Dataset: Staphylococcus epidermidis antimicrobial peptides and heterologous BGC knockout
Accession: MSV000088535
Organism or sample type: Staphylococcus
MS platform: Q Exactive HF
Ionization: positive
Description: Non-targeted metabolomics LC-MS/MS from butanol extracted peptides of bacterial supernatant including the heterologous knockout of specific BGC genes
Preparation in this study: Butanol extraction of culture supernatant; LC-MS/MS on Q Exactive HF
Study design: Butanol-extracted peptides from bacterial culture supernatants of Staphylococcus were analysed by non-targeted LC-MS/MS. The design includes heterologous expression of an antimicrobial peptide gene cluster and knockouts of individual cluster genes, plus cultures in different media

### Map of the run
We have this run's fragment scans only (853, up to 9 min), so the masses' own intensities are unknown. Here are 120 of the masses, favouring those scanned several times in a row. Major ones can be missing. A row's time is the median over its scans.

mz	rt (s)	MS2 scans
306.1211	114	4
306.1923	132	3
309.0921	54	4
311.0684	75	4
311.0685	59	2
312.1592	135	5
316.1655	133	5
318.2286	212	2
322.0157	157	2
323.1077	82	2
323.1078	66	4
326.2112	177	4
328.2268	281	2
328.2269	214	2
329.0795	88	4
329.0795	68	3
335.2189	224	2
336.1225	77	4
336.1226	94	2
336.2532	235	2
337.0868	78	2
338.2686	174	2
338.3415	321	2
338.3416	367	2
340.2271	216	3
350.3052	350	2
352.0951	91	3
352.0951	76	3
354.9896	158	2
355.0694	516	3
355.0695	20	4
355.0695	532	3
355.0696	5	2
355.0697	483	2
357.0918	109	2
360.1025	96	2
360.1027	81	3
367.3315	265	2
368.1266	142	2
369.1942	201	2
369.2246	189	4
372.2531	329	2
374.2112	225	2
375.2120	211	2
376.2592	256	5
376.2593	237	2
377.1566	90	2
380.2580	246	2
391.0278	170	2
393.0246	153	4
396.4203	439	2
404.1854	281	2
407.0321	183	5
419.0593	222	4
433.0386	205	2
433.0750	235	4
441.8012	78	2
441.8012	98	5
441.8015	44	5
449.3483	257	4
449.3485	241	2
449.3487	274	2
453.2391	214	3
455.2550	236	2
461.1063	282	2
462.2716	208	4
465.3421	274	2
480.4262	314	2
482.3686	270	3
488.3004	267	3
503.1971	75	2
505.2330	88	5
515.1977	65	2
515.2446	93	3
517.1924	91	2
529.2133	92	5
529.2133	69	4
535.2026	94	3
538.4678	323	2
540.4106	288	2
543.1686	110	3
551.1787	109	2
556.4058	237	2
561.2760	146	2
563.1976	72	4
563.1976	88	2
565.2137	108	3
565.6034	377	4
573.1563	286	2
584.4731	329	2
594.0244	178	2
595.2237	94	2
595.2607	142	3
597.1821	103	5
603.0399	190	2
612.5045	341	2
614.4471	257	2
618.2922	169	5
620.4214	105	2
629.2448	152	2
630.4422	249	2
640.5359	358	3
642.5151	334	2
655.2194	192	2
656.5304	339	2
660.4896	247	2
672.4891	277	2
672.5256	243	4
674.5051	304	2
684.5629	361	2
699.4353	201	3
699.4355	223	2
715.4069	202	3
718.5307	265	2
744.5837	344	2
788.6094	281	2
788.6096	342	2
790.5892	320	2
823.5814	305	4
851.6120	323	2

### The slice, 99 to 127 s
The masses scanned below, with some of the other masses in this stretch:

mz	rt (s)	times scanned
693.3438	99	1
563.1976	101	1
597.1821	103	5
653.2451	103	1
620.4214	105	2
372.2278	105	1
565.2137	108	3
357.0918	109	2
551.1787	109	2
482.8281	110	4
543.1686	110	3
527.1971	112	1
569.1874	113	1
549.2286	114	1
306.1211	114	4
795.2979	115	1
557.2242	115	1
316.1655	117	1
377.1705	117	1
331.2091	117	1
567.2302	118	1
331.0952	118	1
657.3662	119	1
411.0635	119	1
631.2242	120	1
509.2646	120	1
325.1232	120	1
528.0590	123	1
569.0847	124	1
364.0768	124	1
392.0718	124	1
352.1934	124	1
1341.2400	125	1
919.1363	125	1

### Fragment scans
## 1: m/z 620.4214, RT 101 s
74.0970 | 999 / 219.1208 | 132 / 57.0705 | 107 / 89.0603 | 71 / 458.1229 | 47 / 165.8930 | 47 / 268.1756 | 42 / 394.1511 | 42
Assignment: Small ions: 89.0603 C4H9O2+, 74.0970 C4H12N+.

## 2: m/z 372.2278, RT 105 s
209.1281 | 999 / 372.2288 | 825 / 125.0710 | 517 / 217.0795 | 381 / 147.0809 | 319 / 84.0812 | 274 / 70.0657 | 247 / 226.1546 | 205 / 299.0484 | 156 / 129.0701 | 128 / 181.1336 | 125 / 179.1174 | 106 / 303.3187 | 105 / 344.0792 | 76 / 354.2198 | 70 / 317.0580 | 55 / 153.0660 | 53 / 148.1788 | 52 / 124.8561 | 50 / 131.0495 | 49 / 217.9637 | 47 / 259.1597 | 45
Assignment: C21H30N3O3+; most likely C21H29N3O3 as [M+H]+. No structure assigned.
Annotated peaks: m/z 70.0657 C4H8N+; m/z 84.0812 C5H10N+; m/z 125.0710 C6H9N2O+; m/z 129.0701 C10H9+; m/z 131.0495 C9H7O+; m/z 147.0809 C10H11O+; m/z 153.0660 C7H9N2O2+; m/z 179.1174 C10H15N2O+; m/z 181.1336 C10H17N2O+; m/z 209.1281 C11H17N2O2+; m/z 226.1546 C11H20N3O2+; m/z 372.2288 C21H30N3O3+ precursor

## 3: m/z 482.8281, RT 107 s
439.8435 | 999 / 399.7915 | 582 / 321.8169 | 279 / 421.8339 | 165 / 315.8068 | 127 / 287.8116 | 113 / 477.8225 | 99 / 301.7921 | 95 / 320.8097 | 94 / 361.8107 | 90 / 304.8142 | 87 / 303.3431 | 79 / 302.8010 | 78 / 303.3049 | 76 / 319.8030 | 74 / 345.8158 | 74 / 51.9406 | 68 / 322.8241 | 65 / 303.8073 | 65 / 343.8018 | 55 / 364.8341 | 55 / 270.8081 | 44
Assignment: Reads as inorganic or metal-containing ion.

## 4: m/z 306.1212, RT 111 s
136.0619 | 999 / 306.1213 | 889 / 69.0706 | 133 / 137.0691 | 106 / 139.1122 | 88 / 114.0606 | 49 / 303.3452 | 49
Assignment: Small ions: 139.1122 C9H15O+, 136.0619 C5H6N5+. Commonly read as 136.0619 (protonated adenine), though other structures fit.

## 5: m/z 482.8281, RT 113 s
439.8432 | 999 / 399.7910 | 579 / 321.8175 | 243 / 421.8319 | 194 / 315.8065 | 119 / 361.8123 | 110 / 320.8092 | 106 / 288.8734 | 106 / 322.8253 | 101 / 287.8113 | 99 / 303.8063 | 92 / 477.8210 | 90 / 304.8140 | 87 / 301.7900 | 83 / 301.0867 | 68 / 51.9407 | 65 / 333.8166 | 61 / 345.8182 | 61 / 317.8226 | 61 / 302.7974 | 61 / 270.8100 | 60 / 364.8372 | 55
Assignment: Reads as inorganic or metal-containing ion.

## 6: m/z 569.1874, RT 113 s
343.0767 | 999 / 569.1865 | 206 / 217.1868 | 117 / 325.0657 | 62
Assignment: The ion is best explained as C26H27F2N8O3S+.

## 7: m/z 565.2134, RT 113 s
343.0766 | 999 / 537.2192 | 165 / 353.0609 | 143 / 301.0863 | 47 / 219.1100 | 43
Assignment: Ion C32H32F3N2O2S+; neutral C32H31F3N2O2S, RDBE 17; structure open.
Annotated peaks: m/z 219.1100 C10H14F3N2+; m/z 301.0863 C18H15F2S+; m/z 343.0766 C20H14F3S+; m/z 353.0609 C21H12F3S+; m/z 537.2192 C31H32F3N2OS+ (CO lost)

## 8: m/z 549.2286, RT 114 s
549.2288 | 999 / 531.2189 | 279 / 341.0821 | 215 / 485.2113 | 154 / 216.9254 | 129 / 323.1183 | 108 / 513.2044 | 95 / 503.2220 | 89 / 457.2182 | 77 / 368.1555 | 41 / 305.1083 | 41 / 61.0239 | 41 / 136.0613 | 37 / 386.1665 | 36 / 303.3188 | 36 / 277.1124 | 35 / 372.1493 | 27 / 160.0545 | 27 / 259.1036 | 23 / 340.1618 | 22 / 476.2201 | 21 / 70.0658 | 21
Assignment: Precursor loses H2O to 531.2189. Small ions: 70.0658 C4H8N+.

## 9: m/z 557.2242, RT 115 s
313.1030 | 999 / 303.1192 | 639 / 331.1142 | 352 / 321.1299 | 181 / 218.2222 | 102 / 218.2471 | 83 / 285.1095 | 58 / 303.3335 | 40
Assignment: Ranked ion formulas (unconfirmed): C27H33N4O9+, score 0.14.

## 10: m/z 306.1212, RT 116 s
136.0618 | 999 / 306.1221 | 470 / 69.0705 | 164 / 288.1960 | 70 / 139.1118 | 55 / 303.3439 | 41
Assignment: Small ions: 139.1118 C9H15O+, 136.0618 C5H6N5+, 69.0705 C5H9+. Commonly read as 136.0618 (protonated adenine), though other structures fit.

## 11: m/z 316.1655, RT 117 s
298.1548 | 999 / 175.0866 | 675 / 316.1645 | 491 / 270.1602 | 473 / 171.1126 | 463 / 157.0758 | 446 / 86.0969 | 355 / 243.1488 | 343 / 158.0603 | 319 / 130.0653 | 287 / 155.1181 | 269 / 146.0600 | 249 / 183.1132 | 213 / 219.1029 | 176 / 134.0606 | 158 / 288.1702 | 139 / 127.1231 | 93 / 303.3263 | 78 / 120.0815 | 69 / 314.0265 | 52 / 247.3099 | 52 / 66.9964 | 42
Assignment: C17H21N3O3, [M+H]+, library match (level 2). SMILES CC(C)CC1NC(=O)C2CC3(O)c4ccccc4NC3N2C1=O Regioisomers cannot be ruled out by MS2.
Annotated peaks: m/z 86.0969 C5H12N+; m/z 120.0815 C8H10N+; m/z 127.1231 C7H15N2+; m/z 130.0653 C9H8N+; m/z 134.0606 C8H8NO+; m/z 146.0600 C9H8NO+; m/z 155.1181 C8H15N2O+; m/z 157.0758 C10H9N2+; m/z 158.0603 C10H8NO+; m/z 171.1126 C8H15N2O2+; m/z 175.0866 C10H11N2O+; m/z 183.1132 C9H15N2O2+; m/z 270.1602 C16H20N3O+ (CH2O2 lost); m/z 316.1645 C17H22N3O3+ precursor

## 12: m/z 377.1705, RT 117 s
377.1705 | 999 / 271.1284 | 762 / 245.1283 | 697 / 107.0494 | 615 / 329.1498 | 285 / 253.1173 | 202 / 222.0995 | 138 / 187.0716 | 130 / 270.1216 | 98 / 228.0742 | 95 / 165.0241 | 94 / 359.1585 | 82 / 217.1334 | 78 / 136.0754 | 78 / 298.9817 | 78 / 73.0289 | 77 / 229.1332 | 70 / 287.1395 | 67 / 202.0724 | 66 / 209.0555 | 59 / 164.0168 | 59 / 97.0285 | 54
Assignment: C19H25N2O6+; most likely C19H24N2O6 as [M+H]+. No structure assigned.
Annotated peaks: m/z 73.0289 C3H5O2+; m/z 97.0285 C5H5O2+; m/z 107.0494 C7H7O+; m/z 136.0754 C8H10NO+; m/z 187.0716 C7H11N2O4+; m/z 202.0724 C8H12NO5+; m/z 209.0555 C9H9N2O4+; m/z 217.1334 C13H17N2O+; m/z 228.0742 C9H12N2O5+•; m/z 229.1332 C14H17N2O+; m/z 245.1283 C14H17N2O2+; m/z 270.1216 C12H18N2O5+•; m/z 287.1395 C16H19N2O3+ (C3H6O3 lost); m/z 329.1498 C18H21N2O4+ (CH4O2 lost); m/z 377.1705 C19H25N2O6+ precursor

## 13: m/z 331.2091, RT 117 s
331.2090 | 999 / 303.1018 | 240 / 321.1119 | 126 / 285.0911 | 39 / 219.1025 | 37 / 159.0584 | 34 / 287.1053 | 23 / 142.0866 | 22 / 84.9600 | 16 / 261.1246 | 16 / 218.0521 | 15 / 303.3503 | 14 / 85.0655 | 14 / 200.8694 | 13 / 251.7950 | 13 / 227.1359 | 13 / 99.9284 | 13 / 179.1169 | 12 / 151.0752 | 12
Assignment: Small ions: 142.0866 C7H12NO2+, 85.0655 C5H9O+.

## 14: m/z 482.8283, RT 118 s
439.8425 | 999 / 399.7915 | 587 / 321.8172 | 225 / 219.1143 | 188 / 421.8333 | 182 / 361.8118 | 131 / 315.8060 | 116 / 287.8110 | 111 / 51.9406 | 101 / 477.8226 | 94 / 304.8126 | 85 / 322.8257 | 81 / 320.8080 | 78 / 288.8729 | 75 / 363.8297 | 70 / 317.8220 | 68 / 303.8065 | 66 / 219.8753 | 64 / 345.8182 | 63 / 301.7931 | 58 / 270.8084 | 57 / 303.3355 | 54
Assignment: Reads as inorganic or metal-containing ion.

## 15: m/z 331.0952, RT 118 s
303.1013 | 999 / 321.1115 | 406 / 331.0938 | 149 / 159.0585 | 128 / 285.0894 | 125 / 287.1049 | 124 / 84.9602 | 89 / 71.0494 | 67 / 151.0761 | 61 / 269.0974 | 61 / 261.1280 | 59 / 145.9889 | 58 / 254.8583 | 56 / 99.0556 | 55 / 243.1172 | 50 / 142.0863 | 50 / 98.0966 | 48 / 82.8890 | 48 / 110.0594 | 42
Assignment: Precursor loses CO to 303.1013, CH2O2 to 285.0894. Small ions: 151.0761 C9H11O2+, 142.0863 C7H12NO2+, 99.0556 C4H7N2O+, 71.0494 C4H7O+.

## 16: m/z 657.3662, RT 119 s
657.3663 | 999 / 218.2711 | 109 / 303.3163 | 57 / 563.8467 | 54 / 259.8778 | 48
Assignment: Tentative composition C28H58NaO15+. This ion alone may not settle the call.

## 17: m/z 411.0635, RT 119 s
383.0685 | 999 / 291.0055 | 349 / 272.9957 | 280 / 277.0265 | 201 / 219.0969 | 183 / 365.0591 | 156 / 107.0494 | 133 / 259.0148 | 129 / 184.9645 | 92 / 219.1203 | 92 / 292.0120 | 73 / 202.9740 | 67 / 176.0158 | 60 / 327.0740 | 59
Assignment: Precursor loses CO to 383.0685, CH2O2 to 365.0591. Small ions: 107.0494 C7H7O+.

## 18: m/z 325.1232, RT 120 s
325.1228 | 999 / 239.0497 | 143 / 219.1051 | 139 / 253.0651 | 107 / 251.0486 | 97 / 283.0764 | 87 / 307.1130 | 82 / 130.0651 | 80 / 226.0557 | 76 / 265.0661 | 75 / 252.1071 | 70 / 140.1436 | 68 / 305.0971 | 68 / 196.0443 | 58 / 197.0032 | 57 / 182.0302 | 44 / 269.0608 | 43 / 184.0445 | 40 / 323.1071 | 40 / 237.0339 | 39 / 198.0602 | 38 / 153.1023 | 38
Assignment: Precursor loses H2O to 307.1130, C3H6 to 283.0764, C4H8 to 269.0608. Small ions: 153.1023 C8H13N2O+, 140.1436 C9H18N+, 130.0651 C9H8N+. Commonly read as 130.0651 (indole methylene), though other structures fit.

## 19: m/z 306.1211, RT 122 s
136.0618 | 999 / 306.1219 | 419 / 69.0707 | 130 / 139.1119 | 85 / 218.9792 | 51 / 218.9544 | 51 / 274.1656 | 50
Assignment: Small ions: 139.1119 C9H15O+, 136.0618 C5H6N5+. Commonly read as 136.0618 (protonated adenine), though other structures fit.

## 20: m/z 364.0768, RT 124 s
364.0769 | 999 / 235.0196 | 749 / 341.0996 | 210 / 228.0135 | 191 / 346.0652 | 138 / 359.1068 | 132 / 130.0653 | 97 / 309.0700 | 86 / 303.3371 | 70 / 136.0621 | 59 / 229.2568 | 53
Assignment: Small ions: 136.0621 C5H6N5+, 130.0653 C9H8N+. Ranked ion formulas (unconfirmed): C15H19BrN5O+, score 0.26.

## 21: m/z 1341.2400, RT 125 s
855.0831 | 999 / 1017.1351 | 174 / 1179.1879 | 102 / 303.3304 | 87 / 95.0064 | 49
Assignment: Precursor loses C6H10O5 to 1179.1879, C12H20O10 to 1017.1351.

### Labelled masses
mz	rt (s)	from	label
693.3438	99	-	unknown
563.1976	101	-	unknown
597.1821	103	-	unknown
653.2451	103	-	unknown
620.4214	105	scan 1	unknown
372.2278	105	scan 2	probably C21H29N3O3 [M+H]+
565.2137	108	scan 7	C32H32F3N2O2S+
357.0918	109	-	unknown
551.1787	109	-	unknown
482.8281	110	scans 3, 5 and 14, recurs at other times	probably an inorganic or metal-containing ion (perhaps background, or a peak's tail)
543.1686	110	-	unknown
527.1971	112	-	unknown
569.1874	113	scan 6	C26H27F2N8O3S+
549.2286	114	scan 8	unknown
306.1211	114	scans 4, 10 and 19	unknown
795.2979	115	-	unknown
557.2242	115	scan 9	unknown
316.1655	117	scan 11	putatively CC(C)CC1NC(=O)C2CC3(O)c4ccccc4NC3N2C1=O or an isomer, C17H21N3O3 [M+H]+
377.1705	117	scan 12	probably C19H24N2O6 [M+H]+
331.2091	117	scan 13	unknown
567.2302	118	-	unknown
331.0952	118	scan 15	unknown
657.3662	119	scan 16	tentatively C28H58NaO15+
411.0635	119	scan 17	unknown
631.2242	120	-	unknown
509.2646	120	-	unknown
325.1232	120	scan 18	unknown
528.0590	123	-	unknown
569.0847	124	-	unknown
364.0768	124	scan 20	unknown
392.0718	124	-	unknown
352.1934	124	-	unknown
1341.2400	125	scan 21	unknown
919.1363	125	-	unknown